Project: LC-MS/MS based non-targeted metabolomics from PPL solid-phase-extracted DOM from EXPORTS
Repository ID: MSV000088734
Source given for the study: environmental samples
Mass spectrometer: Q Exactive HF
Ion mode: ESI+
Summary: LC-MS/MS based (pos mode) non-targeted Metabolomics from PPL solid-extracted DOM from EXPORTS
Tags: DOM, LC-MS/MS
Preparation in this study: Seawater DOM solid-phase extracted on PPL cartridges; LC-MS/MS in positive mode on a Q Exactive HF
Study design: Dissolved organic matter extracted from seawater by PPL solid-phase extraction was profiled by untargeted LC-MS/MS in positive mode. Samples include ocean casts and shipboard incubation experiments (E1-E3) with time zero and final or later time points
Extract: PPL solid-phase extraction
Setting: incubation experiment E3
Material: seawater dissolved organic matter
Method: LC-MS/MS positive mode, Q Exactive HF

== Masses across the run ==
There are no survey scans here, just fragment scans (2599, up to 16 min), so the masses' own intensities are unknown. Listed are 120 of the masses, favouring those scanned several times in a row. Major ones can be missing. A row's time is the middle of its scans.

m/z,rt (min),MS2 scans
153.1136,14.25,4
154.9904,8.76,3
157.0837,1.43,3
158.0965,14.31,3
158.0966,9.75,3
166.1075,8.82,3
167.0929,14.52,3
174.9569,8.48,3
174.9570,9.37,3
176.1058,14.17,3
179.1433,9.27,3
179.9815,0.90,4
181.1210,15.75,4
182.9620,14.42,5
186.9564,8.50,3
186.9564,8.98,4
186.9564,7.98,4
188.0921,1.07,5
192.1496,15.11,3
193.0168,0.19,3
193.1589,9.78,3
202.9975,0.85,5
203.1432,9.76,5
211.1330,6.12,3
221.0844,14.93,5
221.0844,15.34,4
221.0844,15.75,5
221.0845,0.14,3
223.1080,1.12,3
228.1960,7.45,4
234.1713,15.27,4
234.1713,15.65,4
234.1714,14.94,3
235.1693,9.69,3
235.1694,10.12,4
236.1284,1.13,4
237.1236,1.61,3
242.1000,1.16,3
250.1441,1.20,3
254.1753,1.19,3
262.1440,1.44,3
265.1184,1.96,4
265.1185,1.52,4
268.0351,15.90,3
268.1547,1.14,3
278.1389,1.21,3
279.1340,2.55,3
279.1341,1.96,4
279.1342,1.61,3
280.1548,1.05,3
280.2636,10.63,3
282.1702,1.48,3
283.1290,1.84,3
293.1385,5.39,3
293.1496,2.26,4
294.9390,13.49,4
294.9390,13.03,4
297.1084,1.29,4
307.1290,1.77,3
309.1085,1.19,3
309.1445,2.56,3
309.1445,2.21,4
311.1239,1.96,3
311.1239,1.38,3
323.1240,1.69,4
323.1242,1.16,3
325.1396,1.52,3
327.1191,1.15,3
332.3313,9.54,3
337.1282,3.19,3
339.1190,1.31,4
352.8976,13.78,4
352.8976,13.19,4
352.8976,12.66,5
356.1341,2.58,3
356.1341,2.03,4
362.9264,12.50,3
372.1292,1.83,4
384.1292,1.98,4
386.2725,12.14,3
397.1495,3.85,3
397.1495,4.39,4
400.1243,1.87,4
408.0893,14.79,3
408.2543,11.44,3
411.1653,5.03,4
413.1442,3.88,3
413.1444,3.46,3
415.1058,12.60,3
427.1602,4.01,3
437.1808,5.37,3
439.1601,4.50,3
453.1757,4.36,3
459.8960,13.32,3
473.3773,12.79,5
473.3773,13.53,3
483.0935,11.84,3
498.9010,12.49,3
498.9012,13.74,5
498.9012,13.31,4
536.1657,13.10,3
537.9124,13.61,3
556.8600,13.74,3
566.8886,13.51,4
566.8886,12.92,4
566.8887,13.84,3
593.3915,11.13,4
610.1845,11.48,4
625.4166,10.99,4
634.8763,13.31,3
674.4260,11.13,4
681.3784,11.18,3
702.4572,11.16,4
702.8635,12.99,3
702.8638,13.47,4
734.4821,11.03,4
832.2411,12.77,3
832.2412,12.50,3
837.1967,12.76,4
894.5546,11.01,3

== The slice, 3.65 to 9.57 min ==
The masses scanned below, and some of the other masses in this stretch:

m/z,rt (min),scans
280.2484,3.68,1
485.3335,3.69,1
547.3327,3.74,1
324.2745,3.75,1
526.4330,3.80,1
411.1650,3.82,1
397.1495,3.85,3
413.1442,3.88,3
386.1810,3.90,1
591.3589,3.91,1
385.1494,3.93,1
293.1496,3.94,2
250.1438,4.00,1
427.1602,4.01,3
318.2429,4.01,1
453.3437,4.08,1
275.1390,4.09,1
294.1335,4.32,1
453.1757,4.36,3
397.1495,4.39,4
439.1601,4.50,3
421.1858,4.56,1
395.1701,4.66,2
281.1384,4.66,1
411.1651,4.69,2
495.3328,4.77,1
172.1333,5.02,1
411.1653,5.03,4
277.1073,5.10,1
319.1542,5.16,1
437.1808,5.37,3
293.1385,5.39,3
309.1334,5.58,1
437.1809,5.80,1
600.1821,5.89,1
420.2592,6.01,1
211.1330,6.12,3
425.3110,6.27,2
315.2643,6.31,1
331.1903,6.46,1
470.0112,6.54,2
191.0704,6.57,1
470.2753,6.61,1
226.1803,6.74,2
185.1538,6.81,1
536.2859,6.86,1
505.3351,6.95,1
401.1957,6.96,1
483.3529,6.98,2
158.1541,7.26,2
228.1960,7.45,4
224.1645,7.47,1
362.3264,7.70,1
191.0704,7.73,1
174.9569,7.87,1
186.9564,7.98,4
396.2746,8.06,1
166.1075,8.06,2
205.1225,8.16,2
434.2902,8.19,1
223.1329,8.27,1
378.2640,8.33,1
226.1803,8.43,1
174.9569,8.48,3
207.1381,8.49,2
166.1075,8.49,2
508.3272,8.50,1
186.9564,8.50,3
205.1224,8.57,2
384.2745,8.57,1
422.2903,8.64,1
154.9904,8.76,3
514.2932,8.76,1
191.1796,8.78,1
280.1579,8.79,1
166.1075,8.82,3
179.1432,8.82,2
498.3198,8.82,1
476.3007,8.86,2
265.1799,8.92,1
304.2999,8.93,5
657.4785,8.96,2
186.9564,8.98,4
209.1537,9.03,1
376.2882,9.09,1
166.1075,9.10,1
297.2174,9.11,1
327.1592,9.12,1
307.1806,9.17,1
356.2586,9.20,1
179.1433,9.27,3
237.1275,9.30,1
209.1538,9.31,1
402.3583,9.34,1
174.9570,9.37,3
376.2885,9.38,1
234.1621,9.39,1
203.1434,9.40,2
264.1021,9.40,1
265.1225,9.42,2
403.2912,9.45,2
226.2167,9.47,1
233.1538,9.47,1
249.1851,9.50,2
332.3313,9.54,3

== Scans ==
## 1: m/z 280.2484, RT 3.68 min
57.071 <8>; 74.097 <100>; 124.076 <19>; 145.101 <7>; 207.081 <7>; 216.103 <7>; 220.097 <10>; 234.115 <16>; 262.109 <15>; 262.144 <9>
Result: Low-mass fragments fit 74.097 C4H12N+. Formula: undetermined. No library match.

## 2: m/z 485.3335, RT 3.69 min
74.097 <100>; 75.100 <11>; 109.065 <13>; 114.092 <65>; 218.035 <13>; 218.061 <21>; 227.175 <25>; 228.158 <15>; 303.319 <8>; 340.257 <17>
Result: Likely formula C24H44N4O6 ([M+H]+, ion C24H45N4O6+). A better scan would help confirm this. (p = 0.91).
Peaks: 74.097: C4H12N+; 109.065: C7H9O+; 114.092: C6H12NO+; 218.061: C15H8NO+; 227.175: C12H23N2O2+

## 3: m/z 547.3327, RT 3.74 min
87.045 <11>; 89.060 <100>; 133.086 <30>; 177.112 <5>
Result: Likely dodecaethylene glycol, OCCOCCOCCOCCOCCOCCOCCOCCOCCOCCOCCOCCO (C24H50O13, [M+H]+). (p = 0.84).
Candidates for C24H50O13 [M+H]+, with the chance of each: dodecaethylene glycol, OCCOCCOCCOCCOCCOCCOCCOCCOCCOCCOCCOCCO: 84%; none of these: 16%
Peaks: 87.045: C4H7O2+; 89.060: C4H9O2+ from *CCOCCO; 133.086: C6H13O3+ from *CCOCCOCCO; 177.112: C8H17O4+ from *CCOCCOCCOCCO

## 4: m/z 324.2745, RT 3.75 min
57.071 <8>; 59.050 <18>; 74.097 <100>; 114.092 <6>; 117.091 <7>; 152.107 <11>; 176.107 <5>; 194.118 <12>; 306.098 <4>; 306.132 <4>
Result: Ion formula probably C16H38NO5+. (p = 0.65).
Peaks: 57.071: C4H9+; 59.050: C3H7O+; 117.091: C6H13O2+; 152.107: C9H14NO+

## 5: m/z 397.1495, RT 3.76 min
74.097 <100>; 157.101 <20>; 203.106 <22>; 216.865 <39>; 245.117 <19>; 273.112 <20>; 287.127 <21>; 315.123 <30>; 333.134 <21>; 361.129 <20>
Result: Likely formula C19H24O9 ([M+H]+, ion C19H25O9+). (p = 0.89).
Peaks: 157.101: C12H13+; 203.106: C13H15O2+; 245.117: C15H17O3+; 273.112: C16H17O4+; 315.123: C18H19O5+; 333.134: C18H21O6+ (CH2O2 + H2O lost); 361.129: C19H21O7+ (2 H2O lost)

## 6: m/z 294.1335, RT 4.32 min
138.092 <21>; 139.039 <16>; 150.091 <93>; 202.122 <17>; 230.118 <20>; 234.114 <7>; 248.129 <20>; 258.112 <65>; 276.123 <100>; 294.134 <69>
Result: Likely formula C15H19NO5 ([M+H]+, ion C15H20NO5+). (p = 0.82).
Peaks: 138.092: C8H12NO+; 139.039: C7H7O3+; 150.091: C9H12NO+; 230.118: C14H16NO2+ (CH2O2 + H2O lost); 234.114: C13H16NO3+ (C2H4O2 lost); 248.129: C14H18NO3+ (CH2O2 lost); 258.112: C15H16NO3+ (2 H2O lost); 276.123: C15H18NO4+ (H2O lost); 294.134: precursor

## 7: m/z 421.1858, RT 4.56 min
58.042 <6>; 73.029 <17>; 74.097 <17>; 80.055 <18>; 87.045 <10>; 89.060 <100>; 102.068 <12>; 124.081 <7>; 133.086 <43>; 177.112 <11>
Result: Ion formula probably C22H29O8+. (p = 0.83).
Candidates for C22H28O8 [M+H]+, with the chance of each: C=C(C)C(=O)OC1CC(C)C2(OC)CCC(C)(C=C3OC(=O)C(COC(C)=O)=C31)O2: 7%; CC=C(C)C(=O)OC1CC(C)C2(O)CCC(C)(C=C3OC(=O)C(COC(C)=O)=C31)O2: 4%; none of these: 89%
Peaks: 73.029: C3H5O2+; 87.045: C4H7O2+; 89.060: C4H9O2+; 133.086: C6H13O3+; 177.112: C8H17O4+

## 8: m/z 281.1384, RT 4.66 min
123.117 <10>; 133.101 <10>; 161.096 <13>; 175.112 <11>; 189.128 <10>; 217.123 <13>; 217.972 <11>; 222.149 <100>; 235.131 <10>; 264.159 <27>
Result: Likely formula C15H20O5 ([M+H]+, ion C15H21O5+). Much of the strong signal is not assigned to this ion.

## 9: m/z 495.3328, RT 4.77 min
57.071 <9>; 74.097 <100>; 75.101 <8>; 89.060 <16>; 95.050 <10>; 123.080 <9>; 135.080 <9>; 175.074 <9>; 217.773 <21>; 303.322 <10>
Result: Low-mass fragments fit 135.080 C9H11O+, 123.080 C8H11O+, 95.050 C6H7O+, 89.060 C4H9O2+, 74.097 C4H12N+. Commonly read as 89.060 (polyethylene glycol unit), though other structures fit. Formula: undetermined. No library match.

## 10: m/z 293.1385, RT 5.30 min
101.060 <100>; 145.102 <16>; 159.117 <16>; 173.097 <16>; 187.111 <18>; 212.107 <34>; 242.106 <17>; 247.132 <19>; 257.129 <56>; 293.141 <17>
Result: Composition C16H21O5+; not identified further. (p = 0.99).
Peaks: 101.060: C5H9O2+; 145.102: C11H13+; 159.117: C12H15+; 173.097: C12H13O+; 293.141: precursor

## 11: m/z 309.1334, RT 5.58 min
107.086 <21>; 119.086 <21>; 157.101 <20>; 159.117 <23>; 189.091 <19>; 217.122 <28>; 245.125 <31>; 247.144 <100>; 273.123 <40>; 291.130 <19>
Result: Likely formula C16H20O6 ([M+H]+, ion C16H21O6+). (p = 0.83).
Peaks: 107.086: C8H11+; 119.086: C9H11+; 157.101: C12H13+; 159.117: C12H15+; 189.091: C12H13O2+; 217.122: C14H17O2+ (C2H4O4 lost)

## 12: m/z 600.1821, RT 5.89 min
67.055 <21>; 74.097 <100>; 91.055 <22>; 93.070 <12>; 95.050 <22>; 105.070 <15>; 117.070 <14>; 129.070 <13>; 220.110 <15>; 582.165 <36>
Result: Low-mass fragments fit 129.070 C10H9+, 117.070 C9H9+, 105.070 C8H9+, 95.050 C6H7O+, 93.070 C7H9+, 91.055 C7H7+, 74.097 C4H12N+, 67.055 C5H7+. Commonly read as 91.055 (benzyl or tropylium), though other structures fit. Formula: undetermined. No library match.

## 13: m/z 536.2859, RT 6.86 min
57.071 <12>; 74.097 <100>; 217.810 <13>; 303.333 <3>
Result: Low-mass fragments fit 74.097 C4H12N+, 57.071 C4H9+. Candidate ion formulas, none certain: C28H42NO9+ 0.53. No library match.

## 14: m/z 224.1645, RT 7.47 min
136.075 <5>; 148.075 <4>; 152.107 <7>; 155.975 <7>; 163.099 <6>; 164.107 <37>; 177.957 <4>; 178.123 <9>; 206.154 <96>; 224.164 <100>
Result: Likely formula C13H21NO2 ([M+H]+, ion C13H22NO2+). (p = 0.86).
Peaks: 136.075: C8H10NO+ (C5H12O lost); 152.107: C9H14NO+ (C4H8O lost); 164.107: C10H14NO+ (C3H8O lost); 178.123: C11H16NO+ (C2H6O lost); 206.154: C13H20NO+ (H2O lost); 224.164: precursor

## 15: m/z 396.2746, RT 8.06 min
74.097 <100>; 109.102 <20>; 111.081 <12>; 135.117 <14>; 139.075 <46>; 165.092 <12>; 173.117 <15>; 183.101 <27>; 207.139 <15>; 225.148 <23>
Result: Composition C22H38NO5+; not identified further. (p = 0.99).
Peaks: 74.097: C4H12N+; 109.102: C8H13+; 111.081: C7H11O+; 135.117: C10H15+; 139.075: C8H11O2+; 165.092: C10H13O2+; 173.117: C9H17O3+; 183.101: C10H15O3+; 207.139: C13H19O2+

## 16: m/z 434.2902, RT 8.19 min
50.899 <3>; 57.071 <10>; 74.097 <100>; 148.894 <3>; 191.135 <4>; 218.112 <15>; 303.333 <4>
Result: Low-mass fragments fit 74.097 C4H12N+. Candidate ion formulas, none certain: C25H40NO5+ 0.35. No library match.

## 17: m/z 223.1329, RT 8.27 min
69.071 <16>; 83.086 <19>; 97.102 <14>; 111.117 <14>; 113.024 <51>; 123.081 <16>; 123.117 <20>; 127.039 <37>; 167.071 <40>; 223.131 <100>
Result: Neutral losses: C4H8 to 167.071. Candidate ion formulas, none certain: C13H19O3+ 0.87. If C13H19O3+: fragments: 167.071 C9H11O3+, 127.039 C6H7O3+, 123.117 C9H15+, 123.081 C8H11O+, 113.024 C5H5O3+, 111.117 C8H15+, 97.102 C7H13+, 83.086 C6H11+, 69.071 C5H9+. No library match.

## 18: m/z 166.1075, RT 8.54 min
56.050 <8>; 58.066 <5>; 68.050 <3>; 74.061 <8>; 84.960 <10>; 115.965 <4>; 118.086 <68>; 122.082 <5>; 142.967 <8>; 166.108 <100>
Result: Composition C6H16NO4+; not identified further. (p = 0.93).
Candidates for C6H15NO4 [M+H]+, with the chance of each: 2-hydroxy-N,N-bis(2-hydroxyethyl)ethanamine oxide, [O-][N+](CCO)(CCO)CCO: 48%; none of these: 52%
Peaks: 56.050: C3H6N+; 58.066: C3H8N+; 68.050: C4H6N+; 74.061: C3H8NO+ (C3H8O3 lost); 118.086: C5H12NO2+ (CH4O2 lost); 122.082: C4H12NO3+ (C2H4O lost); 166.108: precursor

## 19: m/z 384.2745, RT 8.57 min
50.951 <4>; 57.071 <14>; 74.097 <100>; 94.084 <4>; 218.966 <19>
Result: Composition C21H38NO5+; not identified further. (p = 0.96).
Candidates for C21H34O5 [M+NH4]+, with the chance of each: tetradecyl 3,4,5-trihydroxybenzoate, CCCCCCCCCCCCCCOC(=O)c1cc(O)c(O)c(O)c1: 7%; CC(C)CCC(=O)C1(O)C(O)=C(C(=O)CC(C)C)C(=O)C1CCC(C)C: 4%; none of these: 89%
Peaks: 57.071: C4H9+; 74.097: C4H12N+

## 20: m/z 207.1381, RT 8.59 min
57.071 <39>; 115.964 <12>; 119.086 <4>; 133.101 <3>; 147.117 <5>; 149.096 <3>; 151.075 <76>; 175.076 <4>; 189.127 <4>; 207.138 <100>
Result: Composition C13H19O2+; not identified further. (p = 1.00).
Peaks: 57.071: C4H9+; 119.086: C9H11+ (C4H8O2 lost); 133.101: C10H13+ (C3H6O2 lost); 147.117: C11H15+ (C2H4O2 lost); 149.096: C10H13O+ (C3H6O lost); 151.075: C9H11O2+ (C4H8 lost); 189.127: C13H17O+ (H2O lost); 207.138: precursor

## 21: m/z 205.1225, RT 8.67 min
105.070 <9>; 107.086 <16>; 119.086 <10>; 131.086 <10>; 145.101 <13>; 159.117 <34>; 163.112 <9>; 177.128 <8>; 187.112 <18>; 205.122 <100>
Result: Composition C13H17O2+; not identified further. (p = 1.00).
Peaks: 105.070: C8H9+; 107.086: C8H11+ (C5H6O2 lost); 119.086: C9H11+ (C4H6O2 lost); 131.086: C10H11+ (C3H6O2 lost); 145.101: C11H13+ (C2H4O2 lost); 159.117: C12H15+ (CH2O2 lost); 163.112: C11H15O+ (C2H2O lost); 177.128: C12H17O+ (CO lost); 187.112: C13H15O+ (H2O lost); 205.122: precursor

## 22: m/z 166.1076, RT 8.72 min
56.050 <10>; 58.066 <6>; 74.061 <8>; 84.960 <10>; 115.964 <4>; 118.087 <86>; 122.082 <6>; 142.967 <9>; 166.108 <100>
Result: Composition C6H16NO4+; not identified further. (p = 0.93).
Candidates for C6H15NO4 [M+H]+, with the chance of each: 2-hydroxy-N,N-bis(2-hydroxyethyl)ethanamine oxide, [O-][N+](CCO)(CCO)CCO: 48%; none of these: 52%
Peaks: 56.050: C3H6N+; 58.066: C3H8N+; 74.061: C3H8NO+ (C3H8O3 lost); 118.087: C5H12NO2+ (CH4O2 lost); 122.082: C4H12NO3+ (C2H4O lost); 166.108: precursor

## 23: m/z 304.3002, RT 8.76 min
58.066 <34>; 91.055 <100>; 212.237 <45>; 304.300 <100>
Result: Benzododecinium, CCCCCCCCCCCC[N+](C)(C)Cc1ccccc1 or a close isomer (C21H38N, [M]+). (p = 0.97). Likely class: Benzene and substituted derivatives.
Peaks: 58.066: C3H8N+; 91.055: C7H7+; 212.237: C14H30N+ (C7H8 lost); 304.300: precursor

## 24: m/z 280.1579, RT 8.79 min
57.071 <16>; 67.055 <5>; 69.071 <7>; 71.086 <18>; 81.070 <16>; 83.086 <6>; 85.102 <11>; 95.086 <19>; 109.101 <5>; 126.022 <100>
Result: Likely formula C12H25NO4S ([M+H]+, ion C12H26NO4S+). (p = 0.96).
Peaks: 57.071: C4H9+; 67.055: C5H7+; 69.071: C5H9+; 71.086: C5H11+; 81.070: C6H9+; 83.086: C6H11+; 85.102: C6H13+; 95.086: C7H11+; 109.101: C8H13+; 126.022: C2H8NO3S+

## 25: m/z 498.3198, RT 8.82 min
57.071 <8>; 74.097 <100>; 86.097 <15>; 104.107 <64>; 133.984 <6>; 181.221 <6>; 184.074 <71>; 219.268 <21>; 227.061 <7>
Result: Composition C23H49NO8P+; not identified further. (p = 0.98). Likely class: Glycerophospholipids.
Peaks: 57.071: C4H9+; 74.097: C4H12N+; 86.097: C5H12N+; 104.107: C5H14NO+; 184.074: C5H15NO4P+

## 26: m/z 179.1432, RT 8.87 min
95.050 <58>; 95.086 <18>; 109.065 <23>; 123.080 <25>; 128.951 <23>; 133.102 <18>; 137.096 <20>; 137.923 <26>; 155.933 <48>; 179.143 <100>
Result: Composition C12H19O+; not identified further. (p = 1.00).
Peaks: 95.050: C6H7O+ (C6H12 lost); 95.086: C7H11+ (C5H8O lost); 109.065: C7H9O+ (C5H10 lost); 123.080: C8H11O+ (C4H8 lost); 133.102: C10H13+ (C2H6O lost); 137.096: C9H13O+ (C3H6 lost); 179.143: precursor

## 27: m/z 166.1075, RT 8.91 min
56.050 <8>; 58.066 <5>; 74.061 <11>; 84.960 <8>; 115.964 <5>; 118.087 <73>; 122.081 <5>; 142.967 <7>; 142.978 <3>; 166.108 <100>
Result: Composition C6H16NO4+; not identified further. (p = 0.93).
Candidates for C6H15NO4 [M+H]+, with the chance of each: 2-hydroxy-N,N-bis(2-hydroxyethyl)ethanamine oxide, [O-][N+](CCO)(CCO)CCO: 48%; none of these: 52%
Peaks: 56.050: C3H6N+; 58.066: C3H8N+; 74.061: C3H8NO+ (C3H8O3 lost); 118.087: C5H12NO2+ (CH4O2 lost); 122.081: C4H12NO3+ (C2H4O lost); 166.108: precursor

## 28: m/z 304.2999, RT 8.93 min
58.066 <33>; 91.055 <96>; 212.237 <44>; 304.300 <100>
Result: Benzododecinium, CCCCCCCCCCCC[N+](C)(C)Cc1ccccc1 or a close isomer (C21H38N, [M]+). (p = 0.97). Likely class: Benzene and substituted derivatives.
Peaks: 58.066: C3H8N+; 91.055: C7H7+; 212.237: C14H30N+ (C7H8 lost); 304.300: precursor

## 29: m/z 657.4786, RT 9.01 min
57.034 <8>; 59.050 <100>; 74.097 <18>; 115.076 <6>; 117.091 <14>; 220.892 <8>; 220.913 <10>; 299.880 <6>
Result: C33H68O12, seen as [M+H]+; assigned to PPG (11), CC(O)COC(C)COC(C)COC(C)COC(C)COC(C)COC(C)COC(C)COC(C)COC(C)COC(C)CO. (p = 0.95).
Candidates for C33H68O12 [M+H]+, with the chance of each: PPG (11), CC(O)COC(C)COC(C)COC(C)COC(C)COC(C)COC(C)COC(C)COC(C)COC(C)COC(C)CO: 95%; none of these: 5%
Peaks: 57.034: C3H5O+; 59.050: C3H7O+; 115.076: C6H11O2+; 117.091: C6H13O2+

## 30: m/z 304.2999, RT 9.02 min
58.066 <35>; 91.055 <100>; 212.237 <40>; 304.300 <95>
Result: Benzododecinium, CCCCCCCCCCCC[N+](C)(C)Cc1ccccc1 or a close isomer (C21H38N, [M]+). (p = 0.97). Likely class: Benzene and substituted derivatives.
Peaks: 58.066: C3H8N+; 91.055: C7H7+; 212.237: C14H30N+ (C7H8 lost); 304.300: precursor

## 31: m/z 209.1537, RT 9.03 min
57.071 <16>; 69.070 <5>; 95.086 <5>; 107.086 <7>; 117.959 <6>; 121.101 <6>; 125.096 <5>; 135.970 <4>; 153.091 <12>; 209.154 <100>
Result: Composition C13H21O2+; not identified further. (p = 1.00).
Peaks: 57.071: C4H9+; 69.070: C5H9+; 95.086: C7H11+; 107.086: C8H11+; 121.101: C9H13+ (C4H8O2 lost); 125.096: C8H13O+ (C5H8O lost); 153.091: C9H13O2+ (C4H8 lost); 209.154: precursor

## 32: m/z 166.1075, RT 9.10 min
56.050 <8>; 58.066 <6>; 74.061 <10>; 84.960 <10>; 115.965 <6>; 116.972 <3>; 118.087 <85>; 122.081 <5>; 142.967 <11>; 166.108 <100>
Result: Composition C6H16NO4+; not identified further. (p = 0.93).
Candidates for C6H15NO4 [M+H]+, with the chance of each: 2-hydroxy-N,N-bis(2-hydroxyethyl)ethanamine oxide, [O-][N+](CCO)(CCO)CCO: 48%; none of these: 52%
Peaks: 56.050: C3H6N+; 58.066: C3H8N+; 74.061: C3H8NO+ (C3H8O3 lost); 118.087: C5H12NO2+ (CH4O2 lost); 122.081: C4H12NO3+ (C2H4O lost); 166.108: precursor

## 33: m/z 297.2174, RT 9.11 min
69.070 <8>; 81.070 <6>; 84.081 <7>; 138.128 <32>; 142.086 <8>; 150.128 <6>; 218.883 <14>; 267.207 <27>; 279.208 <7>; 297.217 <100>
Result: Composition C16H29N2O3+; not identified further. (p = 0.95).
Peaks: 69.070: C5H9+; 81.070: C6H9+; 84.081: C5H10N+; 138.128: C9H16N+; 142.086: C7H12NO2+; 150.128: C10H16N+; 267.207: C15H27N2O2+ (CH2O lost); 279.208: C16H27N2O2+ (H2O lost); 297.217: precursor

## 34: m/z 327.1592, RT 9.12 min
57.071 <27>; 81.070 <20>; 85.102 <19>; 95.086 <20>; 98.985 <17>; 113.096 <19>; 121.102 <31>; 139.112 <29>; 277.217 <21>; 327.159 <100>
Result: Composition C20H23O4+; not identified further. (p = 1.00).
Peaks: 57.071: C4H9+; 81.070: C6H9+; 85.102: C6H13+; 95.086: C7H11+; 113.096: C7H13O+; 121.102: C9H13+; 139.112: C9H15O+; 327.159: precursor

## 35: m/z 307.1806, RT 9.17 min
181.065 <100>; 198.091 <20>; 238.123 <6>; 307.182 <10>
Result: Composition C20H23N2O+; not identified further. (p = 0.98).
Peaks: 181.065: C13H9O+; 198.091: C13H12NO+; 238.123: C16H16NO+ (C4H7N lost); 307.182: precursor

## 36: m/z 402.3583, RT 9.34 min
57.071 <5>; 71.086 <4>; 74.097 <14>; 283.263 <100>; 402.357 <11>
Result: Composition C23H48NO4+; not identified further. (p = 0.99).
Peaks: 57.071: C4H9+; 74.097: C4H12N+; 283.263: C18H35O2+; 402.357: precursor

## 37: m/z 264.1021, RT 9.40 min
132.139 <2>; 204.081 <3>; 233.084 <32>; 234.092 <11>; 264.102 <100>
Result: Composition C17H14NO2+; not identified further. (p = 1.00).
Peaks: 204.081: C15H10N+ (C2H4O2 lost); 233.084: C16H11NO+•; 234.092: C16H12NO+ (CH2O lost); 264.102: precursor

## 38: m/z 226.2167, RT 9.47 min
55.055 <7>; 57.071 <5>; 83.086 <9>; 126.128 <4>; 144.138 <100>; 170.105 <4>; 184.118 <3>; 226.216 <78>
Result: Likely formula C14H27NO ([M+H]+, ion C14H28NO+). (p = 0.98).
Candidates for C14H27NO [M+H]+, with the chance of each: N-cyclohexyloctanamide, CCCCCCCC(=O)NC1CCCCC1: 43%; none of these: 57%
Peaks: 55.055: C4H7+; 57.071: C4H9+; 83.086: C6H11+; 126.128: C8H16N+; 144.138: C8H18NO+ (C6H10 lost); 226.216: precursor

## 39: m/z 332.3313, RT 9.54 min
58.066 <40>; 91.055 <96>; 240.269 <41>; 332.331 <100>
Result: Composition C23H42N+; not identified further. (p = 1.00). Likely class: Benzene and substituted derivatives.
Peaks: 58.066: C3H8N+; 91.055: C7H7+; 240.269: C16H34N+ (C7H8 lost); 332.331: precursor

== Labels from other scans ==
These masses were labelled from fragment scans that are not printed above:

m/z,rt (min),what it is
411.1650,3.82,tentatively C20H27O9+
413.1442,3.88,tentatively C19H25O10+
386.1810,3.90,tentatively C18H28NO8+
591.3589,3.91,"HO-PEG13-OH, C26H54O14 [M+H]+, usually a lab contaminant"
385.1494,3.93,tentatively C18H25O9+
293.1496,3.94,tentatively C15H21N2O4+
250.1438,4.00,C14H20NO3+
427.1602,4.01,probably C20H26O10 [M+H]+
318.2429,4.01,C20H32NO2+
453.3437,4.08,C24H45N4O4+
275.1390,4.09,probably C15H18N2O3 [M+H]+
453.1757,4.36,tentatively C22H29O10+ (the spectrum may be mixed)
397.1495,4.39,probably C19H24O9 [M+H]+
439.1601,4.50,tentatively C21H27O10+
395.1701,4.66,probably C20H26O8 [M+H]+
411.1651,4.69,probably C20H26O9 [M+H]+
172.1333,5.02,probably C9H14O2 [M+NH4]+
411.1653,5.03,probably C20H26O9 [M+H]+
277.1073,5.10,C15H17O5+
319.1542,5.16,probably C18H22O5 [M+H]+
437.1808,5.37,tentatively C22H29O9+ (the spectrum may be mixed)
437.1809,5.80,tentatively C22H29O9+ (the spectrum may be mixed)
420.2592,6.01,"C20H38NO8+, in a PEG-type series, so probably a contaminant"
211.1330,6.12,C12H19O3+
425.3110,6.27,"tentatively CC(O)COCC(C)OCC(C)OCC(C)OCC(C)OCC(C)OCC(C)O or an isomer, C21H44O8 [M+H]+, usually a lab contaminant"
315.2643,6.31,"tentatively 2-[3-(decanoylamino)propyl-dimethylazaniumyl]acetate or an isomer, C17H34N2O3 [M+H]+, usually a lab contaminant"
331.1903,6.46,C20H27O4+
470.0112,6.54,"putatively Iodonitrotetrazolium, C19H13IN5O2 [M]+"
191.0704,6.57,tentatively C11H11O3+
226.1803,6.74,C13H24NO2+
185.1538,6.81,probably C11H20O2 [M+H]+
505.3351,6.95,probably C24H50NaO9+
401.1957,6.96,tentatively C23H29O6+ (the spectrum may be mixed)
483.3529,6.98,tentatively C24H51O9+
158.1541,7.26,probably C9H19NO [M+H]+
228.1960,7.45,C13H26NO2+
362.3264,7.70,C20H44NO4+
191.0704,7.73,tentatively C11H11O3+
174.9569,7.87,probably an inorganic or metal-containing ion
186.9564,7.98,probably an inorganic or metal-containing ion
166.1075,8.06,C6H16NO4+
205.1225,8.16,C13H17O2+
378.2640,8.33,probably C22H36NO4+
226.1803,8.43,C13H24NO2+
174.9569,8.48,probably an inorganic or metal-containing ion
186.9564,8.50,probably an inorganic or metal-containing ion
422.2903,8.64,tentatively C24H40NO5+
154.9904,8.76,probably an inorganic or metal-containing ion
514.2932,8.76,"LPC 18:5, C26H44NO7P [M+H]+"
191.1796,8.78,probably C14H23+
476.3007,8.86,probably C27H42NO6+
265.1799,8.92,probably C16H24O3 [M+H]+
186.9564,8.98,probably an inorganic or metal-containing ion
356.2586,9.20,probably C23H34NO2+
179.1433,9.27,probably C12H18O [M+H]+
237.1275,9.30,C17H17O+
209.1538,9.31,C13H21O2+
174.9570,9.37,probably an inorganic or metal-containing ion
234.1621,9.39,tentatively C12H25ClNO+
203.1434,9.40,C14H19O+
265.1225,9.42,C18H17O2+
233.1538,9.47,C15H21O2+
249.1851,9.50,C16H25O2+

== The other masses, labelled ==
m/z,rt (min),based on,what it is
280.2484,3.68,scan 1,no label
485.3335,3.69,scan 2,probably C24H44N4O6 [M+H]+
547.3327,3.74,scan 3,"likely dodecaethylene glycol, C24H50O13 [M+H]+, usually a lab contaminant"
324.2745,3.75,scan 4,tentatively C16H38NO5+
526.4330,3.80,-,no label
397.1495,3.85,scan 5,probably C19H24O9 [M+H]+
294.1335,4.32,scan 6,probably C15H19NO5 [M+H]+
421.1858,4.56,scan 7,tentatively C22H29O8+
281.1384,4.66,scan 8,probably C15H20O5 [M+H]+ (the spectrum may be mixed)
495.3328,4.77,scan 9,no label
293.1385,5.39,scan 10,C16H21O5+
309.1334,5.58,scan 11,probably C16H20O6 [M+H]+
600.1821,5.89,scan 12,no label
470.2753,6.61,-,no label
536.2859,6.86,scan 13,no label
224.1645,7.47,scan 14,probably C13H21NO2 [M+H]+
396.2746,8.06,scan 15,C22H38NO5+
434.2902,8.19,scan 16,no label
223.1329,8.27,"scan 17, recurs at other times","no label (perhaps background, or a peak's tail)"
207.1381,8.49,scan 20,C13H19O2+
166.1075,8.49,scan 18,C6H16NO4+
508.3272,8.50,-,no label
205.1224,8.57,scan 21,C13H17O2+
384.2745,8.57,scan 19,C21H38NO5+
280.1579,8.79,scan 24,probably C12H25NO4S [M+H]+
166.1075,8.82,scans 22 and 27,C6H16NO4+
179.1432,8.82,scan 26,C12H19O+
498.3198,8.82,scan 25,C23H49NO8P+
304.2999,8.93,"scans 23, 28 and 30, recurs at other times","Benzododecinium or an isomer, C21H38N [M]+, usually a lab contaminant (perhaps background, or a peak's tail)"
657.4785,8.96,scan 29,"PPG (11), C33H68O12 [M+H]+, usually a lab contaminant"
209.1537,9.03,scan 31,C13H21O2+
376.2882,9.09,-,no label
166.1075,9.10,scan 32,C6H16NO4+
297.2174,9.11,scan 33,C16H29N2O3+
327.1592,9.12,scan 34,C20H23O4+
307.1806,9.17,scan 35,C20H23N2O+
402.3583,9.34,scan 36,C23H48NO4+
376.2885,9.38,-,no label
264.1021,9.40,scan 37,C17H14NO2+
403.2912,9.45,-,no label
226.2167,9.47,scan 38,probably C14H27NO [M+H]+
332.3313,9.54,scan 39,C23H42N+